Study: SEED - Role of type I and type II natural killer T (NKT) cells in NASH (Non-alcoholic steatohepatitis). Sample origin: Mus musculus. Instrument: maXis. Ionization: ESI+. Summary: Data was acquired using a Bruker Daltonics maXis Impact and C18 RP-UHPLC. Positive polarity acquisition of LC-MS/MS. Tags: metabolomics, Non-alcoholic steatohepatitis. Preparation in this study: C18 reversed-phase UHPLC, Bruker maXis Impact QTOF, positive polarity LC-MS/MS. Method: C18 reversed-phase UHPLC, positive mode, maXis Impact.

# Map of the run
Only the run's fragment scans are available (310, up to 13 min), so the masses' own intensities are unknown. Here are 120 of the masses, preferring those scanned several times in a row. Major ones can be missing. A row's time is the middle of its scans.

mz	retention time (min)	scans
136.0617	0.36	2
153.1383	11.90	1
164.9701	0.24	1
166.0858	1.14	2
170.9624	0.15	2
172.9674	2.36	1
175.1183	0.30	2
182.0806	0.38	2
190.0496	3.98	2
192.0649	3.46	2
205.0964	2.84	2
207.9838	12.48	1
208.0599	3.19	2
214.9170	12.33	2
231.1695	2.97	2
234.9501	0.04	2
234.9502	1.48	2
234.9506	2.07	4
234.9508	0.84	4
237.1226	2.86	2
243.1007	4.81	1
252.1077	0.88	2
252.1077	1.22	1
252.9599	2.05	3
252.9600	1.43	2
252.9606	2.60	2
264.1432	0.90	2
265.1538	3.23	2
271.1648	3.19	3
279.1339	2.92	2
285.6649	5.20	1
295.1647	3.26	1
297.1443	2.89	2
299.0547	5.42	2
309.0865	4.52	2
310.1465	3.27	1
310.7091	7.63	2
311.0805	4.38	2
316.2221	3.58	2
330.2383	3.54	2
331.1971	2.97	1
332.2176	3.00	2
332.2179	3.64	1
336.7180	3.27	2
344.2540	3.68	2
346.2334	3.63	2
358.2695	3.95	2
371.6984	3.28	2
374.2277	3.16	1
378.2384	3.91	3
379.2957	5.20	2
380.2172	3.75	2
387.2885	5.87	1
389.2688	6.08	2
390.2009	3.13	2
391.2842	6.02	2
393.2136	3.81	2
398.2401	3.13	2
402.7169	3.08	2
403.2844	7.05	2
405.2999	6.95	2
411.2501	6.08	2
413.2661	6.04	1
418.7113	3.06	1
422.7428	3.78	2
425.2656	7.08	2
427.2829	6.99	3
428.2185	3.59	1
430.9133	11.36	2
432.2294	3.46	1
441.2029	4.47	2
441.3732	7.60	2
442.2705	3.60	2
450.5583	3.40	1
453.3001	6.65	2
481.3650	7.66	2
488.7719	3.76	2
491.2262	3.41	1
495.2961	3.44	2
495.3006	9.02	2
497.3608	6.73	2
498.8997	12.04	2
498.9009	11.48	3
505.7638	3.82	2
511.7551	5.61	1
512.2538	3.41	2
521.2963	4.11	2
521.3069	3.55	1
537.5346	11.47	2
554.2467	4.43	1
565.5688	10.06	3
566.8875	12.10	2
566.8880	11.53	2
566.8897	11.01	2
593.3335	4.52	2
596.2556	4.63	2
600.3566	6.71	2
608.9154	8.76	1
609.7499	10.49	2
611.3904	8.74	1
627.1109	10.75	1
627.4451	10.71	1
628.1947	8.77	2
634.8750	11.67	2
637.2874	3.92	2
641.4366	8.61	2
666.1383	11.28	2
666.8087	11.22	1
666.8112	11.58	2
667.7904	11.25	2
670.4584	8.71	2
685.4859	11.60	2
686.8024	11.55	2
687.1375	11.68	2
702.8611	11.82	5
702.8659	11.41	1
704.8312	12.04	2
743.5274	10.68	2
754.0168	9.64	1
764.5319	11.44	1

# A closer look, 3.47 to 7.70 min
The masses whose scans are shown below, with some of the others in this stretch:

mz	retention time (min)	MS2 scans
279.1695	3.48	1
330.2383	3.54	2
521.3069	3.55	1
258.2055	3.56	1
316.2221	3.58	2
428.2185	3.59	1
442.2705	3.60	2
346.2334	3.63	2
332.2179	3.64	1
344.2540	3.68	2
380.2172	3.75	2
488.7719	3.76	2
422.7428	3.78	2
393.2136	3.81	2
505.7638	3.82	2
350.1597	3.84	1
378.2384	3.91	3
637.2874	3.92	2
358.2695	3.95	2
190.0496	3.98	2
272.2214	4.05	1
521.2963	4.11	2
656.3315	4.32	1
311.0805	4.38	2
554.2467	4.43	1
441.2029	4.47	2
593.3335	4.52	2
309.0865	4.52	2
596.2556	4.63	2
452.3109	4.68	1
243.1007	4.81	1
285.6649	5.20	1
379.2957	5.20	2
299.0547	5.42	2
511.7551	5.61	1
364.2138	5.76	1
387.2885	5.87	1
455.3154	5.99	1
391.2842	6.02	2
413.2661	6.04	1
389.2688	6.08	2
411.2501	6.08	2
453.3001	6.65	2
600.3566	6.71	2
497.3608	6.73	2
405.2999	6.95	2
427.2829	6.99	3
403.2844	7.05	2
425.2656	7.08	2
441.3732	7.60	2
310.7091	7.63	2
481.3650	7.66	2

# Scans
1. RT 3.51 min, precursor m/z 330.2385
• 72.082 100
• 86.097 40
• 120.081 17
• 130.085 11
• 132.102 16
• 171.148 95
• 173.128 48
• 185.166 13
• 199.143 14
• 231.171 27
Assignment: Composition C16H32N3O4+; not identified further.
Annotated peaks:
- 86.097 C5H12N+
- 120.081 C8H10N+
- 130.085 C6H12NO2+
- 132.102 C6H14NO2+
- 171.148 C9H19N2O+
- 173.128 C8H17N2O2+
- 199.143 C10H19N2O2+
- 231.171 C11H23N2O3+ (loss of C5H9NO)

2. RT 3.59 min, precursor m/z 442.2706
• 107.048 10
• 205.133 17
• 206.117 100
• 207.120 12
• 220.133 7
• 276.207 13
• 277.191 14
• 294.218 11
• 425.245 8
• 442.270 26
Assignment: C25H36N3O4+; most likely C25H35N3O4 as [M+H]+. No structure assigned. Class: Phenols.
Annotated peaks:
- 107.048 C7H7O+
- 205.133 C12H17N2O+
- 206.117 C12H16NO2+
- 220.133 C13H18NO2+
- 276.207 C16H26N3O+
- 277.191 C16H25N2O2+
- 294.218 C16H28N3O2+
- 425.245 C25H33N2O4+ (loss of NH3)
- 442.270 precursor
Candidates for C25H35N3O4 [M+H]+, with the chance of each:
- NCCCCN(CCCNC(=O)CCc1ccc(O)cc1)C(=O)CCc1ccc(O)cc1 (in silico) 0.11
- O=C(CCc1ccc(O)cc1)NCCCCNCCCNC(=O)CCc1ccc(O)cc1 (in silico) 0.05
- none of these 0.84

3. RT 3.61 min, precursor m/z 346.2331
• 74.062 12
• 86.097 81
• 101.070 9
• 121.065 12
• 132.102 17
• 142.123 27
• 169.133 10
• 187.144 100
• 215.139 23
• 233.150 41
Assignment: C16H32N3O5+; most likely C16H31N3O5 as [M+H]+. No structure assigned. Class: Polypeptides.
Annotated peaks:
- 86.097 C5H12N+
- 101.070 C4H9N2O+
- 121.065 C8H9O+
- 132.102 C6H14NO2+
- 142.123 C8H16NO+
- 169.133 C9H17N2O+
- 187.144 C9H19N2O2+
- 215.139 C10H19N2O3+
- 233.150 C10H21N2O4+
Candidates for C16H31N3O5 [M+H]+, with the chance of each:
- Thr-Ile-Ile, CCC(C)C(NC(=O)C(NC(=O)C(N)C(C)O)C(C)CC)C(=O)O 0.13
- Thr-Ile-Leu, CCC(C)C(NC(=O)C(N)C(C)O)C(=O)NC(CC(C)C)C(=O)O 0.07
- Thr-Leu-Ile, CCC(C)C(NC(=O)C(CC(C)C)NC(=O)C(N)C(C)O)C(=O)O 0.05
- none of these 0.75

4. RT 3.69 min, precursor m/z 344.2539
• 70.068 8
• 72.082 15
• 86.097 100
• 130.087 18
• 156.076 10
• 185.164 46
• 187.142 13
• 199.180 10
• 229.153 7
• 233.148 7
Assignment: C17H34N3O4+; most likely C17H33N3O4 as [M+H]+. No structure assigned.
Annotated peaks:
- 86.097 C5H12N+
- 130.087 C6H12NO2+
- 156.076 C6H10N3O2+
- 185.164 C10H21N2O+
- 199.180 C11H23N2O+
- 229.153 C11H21N2O3+

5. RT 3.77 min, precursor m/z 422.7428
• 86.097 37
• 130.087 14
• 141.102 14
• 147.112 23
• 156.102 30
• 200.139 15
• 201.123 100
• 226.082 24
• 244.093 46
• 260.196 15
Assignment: Small ions: 156.102 C8H14NO2+, 147.112 C6H15N2O2+, 141.102 C7H13N2O+, 130.087 C6H12NO2+, 86.097 C5H12N+. Often a marker: 86.097 (leucine or isoleucine immonium); isomers are possible. No confident formula. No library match.

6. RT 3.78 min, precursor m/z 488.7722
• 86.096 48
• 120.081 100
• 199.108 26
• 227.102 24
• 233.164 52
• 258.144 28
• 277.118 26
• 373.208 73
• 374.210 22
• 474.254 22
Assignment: Small ions: 120.081 C8H10N+, 86.096 C5H12N+. Often a marker: 120.081 (phenylalanine immonium), 86.096 (leucine or isoleucine immonium); isomers are possible. No confident formula. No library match.

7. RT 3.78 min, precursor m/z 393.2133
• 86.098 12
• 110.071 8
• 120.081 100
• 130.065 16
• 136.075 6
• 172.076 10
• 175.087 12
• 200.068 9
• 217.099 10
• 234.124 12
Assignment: C19H29N4O5+; most likely C19H28N4O5 as [M+H]+. No structure assigned. Class: Polypeptides.
Annotated peaks:
- 110.071 C5H8N3+
- 120.081 C8H10N+
- 130.065 C9H8N+
- 136.075 C8H10NO+
- 172.076 C11H10NO+
- 175.087 C10H11N2O+
- 234.124 C12H16N3O2+

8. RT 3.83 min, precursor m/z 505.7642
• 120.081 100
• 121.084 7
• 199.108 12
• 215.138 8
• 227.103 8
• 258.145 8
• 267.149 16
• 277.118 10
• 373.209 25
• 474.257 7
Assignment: Small ions: 120.081 C8H10N+. Often a marker: 120.081 (phenylalanine immonium); isomers are possible. No confident formula. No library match.

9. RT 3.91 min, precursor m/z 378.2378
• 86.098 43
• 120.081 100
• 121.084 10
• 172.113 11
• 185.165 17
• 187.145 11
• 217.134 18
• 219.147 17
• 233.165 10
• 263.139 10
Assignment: C20H32N3O4+; most likely C20H31N3O4 as [M+H]+. No structure assigned.
Annotated peaks:
- 120.081 C8H10N+
- 185.165 C10H21N2O+
- 187.145 C9H19N2O2+
- 217.134 C13H17N2O+
- 233.165 C14H21N2O+
- 263.139 C14H19N2O3+
Candidates for C20H31N3O4 [M+H]+, with the chance of each:
- Phe-Val-Ile, CCC(C)C(NC(=O)C(NC(=O)C(N)Cc1ccccc1)C(C)C)C(=O)O 0.05
- Phe-Leu-Val, CC(C)CC(NC(=O)C(N)Cc1ccccc1)C(=O)NC(C(=O)O)C(C)C 0.05
- Phe-Ile-Val, CCC(C)C(NC(=O)C(N)Cc1ccccc1)C(=O)NC(C(=O)O)C(C)C 0.04
- none of these 0.86

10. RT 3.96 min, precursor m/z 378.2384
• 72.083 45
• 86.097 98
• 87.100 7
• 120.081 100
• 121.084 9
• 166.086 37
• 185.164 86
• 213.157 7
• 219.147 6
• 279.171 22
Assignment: C20H32N3O4+; most likely C20H31N3O4 as [M+H]+. No structure assigned. Class: Polypeptides.
Annotated peaks:
- 120.081 C8H10N+
- 166.086 C9H12NO2+
- 185.164 C10H21N2O+
- 279.171 C15H23N2O3+ (loss of C5H9NO)
Candidates for C20H31N3O4 [M+H]+, with the chance of each:
- Val-Leu-Phe, CC(C)CC(NC(=O)C(N)C(C)C)C(=O)NC(Cc1ccccc1)C(=O)O 0.19
- Val-Ile-Phe, CCC(C)C(NC(=O)C(N)C(C)C)C(=O)NC(Cc1ccccc1)C(=O)O 0.08
- none of these 0.73

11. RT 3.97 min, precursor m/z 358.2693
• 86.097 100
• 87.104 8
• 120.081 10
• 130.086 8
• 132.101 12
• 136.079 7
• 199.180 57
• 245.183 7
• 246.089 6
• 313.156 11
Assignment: Composition C18H36N3O4+; not identified further.

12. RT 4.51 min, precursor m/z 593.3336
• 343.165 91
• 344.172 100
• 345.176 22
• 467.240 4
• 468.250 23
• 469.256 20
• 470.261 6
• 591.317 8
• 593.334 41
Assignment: C33H45N4O6+; most likely C33H44N4O6 as [M+H]+. No structure assigned. Class: Tetrapyrroles and derivatives.
Annotated peaks:
- 343.165 C19H23N2O4+
- 344.172 C19H24N2O4+•
- 467.240 C28H35O6+
- 468.250 C26H34N3O5+
- 469.256 C28H37O6+
- 593.334 precursor
Candidates for C33H44N4O6 [M+H]+, with the chance of each:
- CCC1=C(C)C(Cc2[nH]c(C=C3N=C(CC4NC(=O)C(C)C4CC)C(C)=C3CCC(=O)O)c(CCC(=O)O)c2C)NC1=O (in silico) 0.16
- none of these 0.84

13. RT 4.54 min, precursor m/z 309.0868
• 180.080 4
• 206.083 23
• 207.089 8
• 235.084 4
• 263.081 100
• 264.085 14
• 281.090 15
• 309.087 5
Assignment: Likely Flazin, O=C(O)c1cc2c([nH]c3ccccc32)c(-c2ccc(CO)o2)n1 (C17H12N2O4, [M+H]+). Class: Harmala alkaloids.
Annotated peaks:
- 180.080 C13H10N+
- 206.083 C14H10N2+•
- 263.081 C16H11N2O2+ (loss of CH2O2)
- 281.090 C16H13N2O3+ (loss of CO)
- 309.087 precursor
Candidates for C17H12N2O4 [M+H]+, with the chance of each:
- Flazin, O=C(O)c1cc2c([nH]c3ccccc32)c(-c2ccc(CO)o2)n1 0.81
- none of these 0.19

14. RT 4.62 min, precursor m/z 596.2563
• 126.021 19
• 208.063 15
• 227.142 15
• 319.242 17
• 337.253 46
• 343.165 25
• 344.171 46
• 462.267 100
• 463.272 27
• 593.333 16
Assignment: [M+H]+ of C26H45NO10S2; a weak lead is 3-Sulfocholyltaurine, CC(CCC(=O)NCCS(=O)(=O)O)C1CCC2C3C(O)CC4CC(OS(=O)(=O)O)CCC4(C)C3CC(O)C12C or something close to it. Class: Steroids and steroid derivatives.
Annotated peaks:
- 126.021 C2H8NO3S+
- 208.063 C7H14NO4S+
- 227.142 C16H19O+
- 319.242 C24H31+
- 337.253 C24H33O+
Candidates for C26H45NO10S2 [M+H]+, with the chance of each:
- 3-Sulfocholyltaurine, CC(CCC(=O)NCCS(=O)(=O)O)C1CCC2C3C(O)CC4CC(OS(=O)(=O)O)CCC4(C)C3CC(O)C12C 0.42
- CC(CCC(=O)NCCS(=O)(=O)O)C1CCC2C3C(OS(=O)(=O)O)CC4CC(O)CCC4(C)C3CC(O)C12C 0.06
- none of these 0.52

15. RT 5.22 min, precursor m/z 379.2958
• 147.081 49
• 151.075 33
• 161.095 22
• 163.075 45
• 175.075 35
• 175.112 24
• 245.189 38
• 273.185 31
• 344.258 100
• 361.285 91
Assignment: Tentative composition C22H39N2O3+.
Annotated peaks:
- 147.081 C10H11O+
- 151.075 C9H11O2+
- 161.095 C11H13O+
- 163.075 C10H11O2+
- 175.075 C11H11O2+
- 175.112 C12H15O+
- 245.189 C17H25O+
- 344.258 C22H34NO2+ (loss of H2O + NH3)
- 361.285 C22H37N2O2+ (loss of H2O)

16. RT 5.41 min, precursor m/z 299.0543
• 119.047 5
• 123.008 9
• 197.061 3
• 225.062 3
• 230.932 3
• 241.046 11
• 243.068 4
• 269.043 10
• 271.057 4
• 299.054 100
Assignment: Composition C16H11O6+; not identified further. A better scan would help confirm this.

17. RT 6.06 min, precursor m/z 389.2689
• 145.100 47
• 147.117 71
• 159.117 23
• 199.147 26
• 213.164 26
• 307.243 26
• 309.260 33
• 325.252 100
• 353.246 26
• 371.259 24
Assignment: Tentatively 3,12-Diketocholanic acid, CC(CCC(=O)O)C1CCC2C3CCC4CC(=O)CCC4(C)C3CC(=O)C12C (C24H36O4, [M+H]+). Class: Steroids and steroid derivatives.
Annotated peaks:
- 147.117 C11H15+
- 159.117 C12H15+
- 199.147 C15H19+
- 213.164 C16H21+
- 307.243 C23H31+
- 325.252 C23H33O+ (loss of CH2O2 + H2O)
- 353.246 C24H33O2+ (loss of 2 H2O)
- 371.259 C24H35O3+ (loss of H2O)
Candidates for C24H36O4 [M+H]+, with the chance of each:
- 3,12-Diketocholanic acid, CC(CCC(=O)O)C1CCC2C3CCC4CC(=O)CCC4(C)C3CC(=O)C12C 0.68
- 7,12-Dioxo-5beta-cholan-24-oic acid, CC(CCC(=O)O)C1CCC2C3C(=O)CC4CCCCC4(C)C3CC(=O)C12C 0.03
- none of these 0.29

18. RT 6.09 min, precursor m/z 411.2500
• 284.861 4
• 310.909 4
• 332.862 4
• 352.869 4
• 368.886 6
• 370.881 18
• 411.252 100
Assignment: Elutes with scan 17, and the two masses fit one molecule, C24H36O4, as [M+H]+ there and [M+Na]+ here. That would make the ion C24H36NaO4+.

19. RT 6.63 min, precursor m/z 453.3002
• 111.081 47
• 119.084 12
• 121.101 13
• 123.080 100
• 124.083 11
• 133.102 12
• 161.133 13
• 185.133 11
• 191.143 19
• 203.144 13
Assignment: C29H41O4+; most likely C29H40O4 as [M+H]+. No structure assigned.
Annotated peaks:
- 111.081 C7H11O+
- 121.101 C9H13+
- 123.080 C8H11O+
- 185.133 C14H17+
- 191.143 C13H19O+

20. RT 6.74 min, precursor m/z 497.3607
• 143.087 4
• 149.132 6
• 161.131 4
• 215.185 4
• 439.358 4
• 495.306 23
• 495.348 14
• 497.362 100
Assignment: Tentative composition C32H49O4+. A better scan would help confirm this.

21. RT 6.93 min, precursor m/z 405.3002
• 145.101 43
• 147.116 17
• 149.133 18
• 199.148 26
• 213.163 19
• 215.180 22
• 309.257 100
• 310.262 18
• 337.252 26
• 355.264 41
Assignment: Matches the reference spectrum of methyl (3alpha)-3-hydroxy-12-oxocholan-24-oate. Formula C25H40O4, ion [M+H]+, structure COC(=O)CCC(C)C1CCC2C3CCC4CC(O)CCC4(C)C3CC(=O)C12C. Compound class: Lipids and lipid-like molecules > Steroids and steroid derivatives.
Annotated peaks:
- 145.101 C11H13+
- 147.116 C11H15+
- 149.133 C11H17+
- 199.148 C15H19+
- 213.163 C16H21+
- 215.180 C16H23+
- 309.257 C23H33+
- 337.252 C24H33O+
- 355.264 C24H35O2+

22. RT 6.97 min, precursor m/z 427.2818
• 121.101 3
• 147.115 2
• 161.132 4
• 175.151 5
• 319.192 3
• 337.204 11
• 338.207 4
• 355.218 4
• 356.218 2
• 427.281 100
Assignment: Appears at about the same time as scan 21, and the two masses fit one molecule, C25H40O4, as [M+H]+ there and [M+Na]+ here. Without that clue: Tentative composition C27H39O4+. A better scan would help confirm this.

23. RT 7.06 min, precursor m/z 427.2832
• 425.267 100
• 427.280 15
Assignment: Appears at about the same time as scan 21, and the two masses fit one molecule, C25H40O4, as [M+H]+ there and [M+Na]+ here. So this ion is probably C25H40NaO4+.

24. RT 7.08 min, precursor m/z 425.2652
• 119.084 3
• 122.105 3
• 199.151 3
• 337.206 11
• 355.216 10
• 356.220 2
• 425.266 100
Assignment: Tentative composition C25H38NaO4+. A better scan would help confirm this.

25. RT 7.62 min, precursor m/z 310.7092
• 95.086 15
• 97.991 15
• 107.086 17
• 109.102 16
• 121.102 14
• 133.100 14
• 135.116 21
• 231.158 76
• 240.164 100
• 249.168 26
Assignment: Small ions: 107.086 C8H11+, 95.086 C7H11+. No confident formula. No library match.

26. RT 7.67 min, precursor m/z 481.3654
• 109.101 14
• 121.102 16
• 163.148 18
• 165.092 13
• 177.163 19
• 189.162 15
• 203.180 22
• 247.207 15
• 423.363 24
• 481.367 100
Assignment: C30H50NaO3+; most likely C30H50O3 as [M+Na]+. No structure assigned.
Annotated peaks:
- 109.101 C8H13+
- 121.102 C9H13+
- 163.148 C12H19+
- 177.163 C13H21+
- 203.180 C15H23+
- 247.207 C17H27O+
- 423.363 C30H47O+
- 481.367 precursor

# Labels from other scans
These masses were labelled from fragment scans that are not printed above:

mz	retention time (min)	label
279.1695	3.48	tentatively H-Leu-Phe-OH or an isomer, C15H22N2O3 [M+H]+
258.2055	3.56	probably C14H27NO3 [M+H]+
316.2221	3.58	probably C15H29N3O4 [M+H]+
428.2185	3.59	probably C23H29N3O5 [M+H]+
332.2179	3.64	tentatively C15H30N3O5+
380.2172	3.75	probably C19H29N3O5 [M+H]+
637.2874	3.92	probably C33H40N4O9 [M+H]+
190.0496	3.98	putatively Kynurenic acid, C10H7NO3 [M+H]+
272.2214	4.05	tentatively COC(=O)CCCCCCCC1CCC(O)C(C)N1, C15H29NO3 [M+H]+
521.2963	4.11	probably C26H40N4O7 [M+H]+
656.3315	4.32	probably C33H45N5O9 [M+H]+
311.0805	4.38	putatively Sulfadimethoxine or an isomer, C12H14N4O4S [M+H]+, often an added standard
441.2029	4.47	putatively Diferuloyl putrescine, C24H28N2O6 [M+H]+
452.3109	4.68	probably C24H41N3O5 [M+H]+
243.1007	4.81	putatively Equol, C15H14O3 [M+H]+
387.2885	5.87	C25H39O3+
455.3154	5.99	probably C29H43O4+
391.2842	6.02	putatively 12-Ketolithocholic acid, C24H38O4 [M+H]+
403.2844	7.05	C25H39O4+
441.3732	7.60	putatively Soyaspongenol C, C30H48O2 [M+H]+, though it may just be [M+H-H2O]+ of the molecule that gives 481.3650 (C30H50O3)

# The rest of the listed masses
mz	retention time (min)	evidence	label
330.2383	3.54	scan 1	C16H32N3O4+
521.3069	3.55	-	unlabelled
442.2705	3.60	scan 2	probably C25H35N3O4 [M+H]+
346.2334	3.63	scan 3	probably C16H31N3O5 [M+H]+
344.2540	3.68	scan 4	probably C17H33N3O4 [M+H]+
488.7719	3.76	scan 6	unlabelled
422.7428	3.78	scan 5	unlabelled
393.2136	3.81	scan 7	probably C19H28N4O5 [M+H]+
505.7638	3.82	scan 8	unlabelled
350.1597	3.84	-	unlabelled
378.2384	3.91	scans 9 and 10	probably C20H31N3O4 [M+H]+
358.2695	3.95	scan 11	probably C18H36N3O4+
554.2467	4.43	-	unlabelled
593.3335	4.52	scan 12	probably C33H44N4O6 [M+H]+
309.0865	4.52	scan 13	likely Flazin, C17H12N2O4 [M+H]+
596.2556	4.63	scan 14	tentatively 3-Sulfocholyltaurine or an isomer, C26H45NO10S2 [M+H]+
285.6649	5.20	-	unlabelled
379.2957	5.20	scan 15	tentatively C22H39N2O3+
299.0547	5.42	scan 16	probably C16H11O6+
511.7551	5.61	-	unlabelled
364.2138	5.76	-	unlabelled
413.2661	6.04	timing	probably [M+Na]+ of the molecule that gives 391.2842 (putatively 12-Ketolithocholic acid)
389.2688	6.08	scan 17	tentatively 3,12-Diketocholanic acid, C24H36O4 [M+H]+
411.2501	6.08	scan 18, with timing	probably [M+Na]+ of the molecule that gives 389.2688 (tentatively 3,12-Diketocholanic acid)
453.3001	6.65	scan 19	probably C29H40O4 [M+H]+
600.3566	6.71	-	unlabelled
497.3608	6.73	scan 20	tentatively C32H49O4+
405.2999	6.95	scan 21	putatively methyl (3alpha)-3-hydroxy-12-oxocholan-24-oate, C25H40O4 [M+H]+
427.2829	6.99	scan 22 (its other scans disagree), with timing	tentatively C27H39O4+, though it may just be [M+Na]+ of the molecule that gives 405.2999 (C25H40O4)
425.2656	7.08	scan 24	tentatively C25H38NaO4+
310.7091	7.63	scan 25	unlabelled
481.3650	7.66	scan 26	probably C30H50O3 [M+Na]+

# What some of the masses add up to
- At 6.02 min, 2 masses probably come from one molecule, putatively 12-Ketolithocholic acid (C24H38O4): 391.2842 [M+H]+ and 413.2661 [M+Na]+.
- At 6.08 min, 2 masses probably come from one molecule, tentatively 3,12-Diketocholanic acid (C24H36O4): 389.2688 [M+H]+ and 411.2501 [M+Na]+.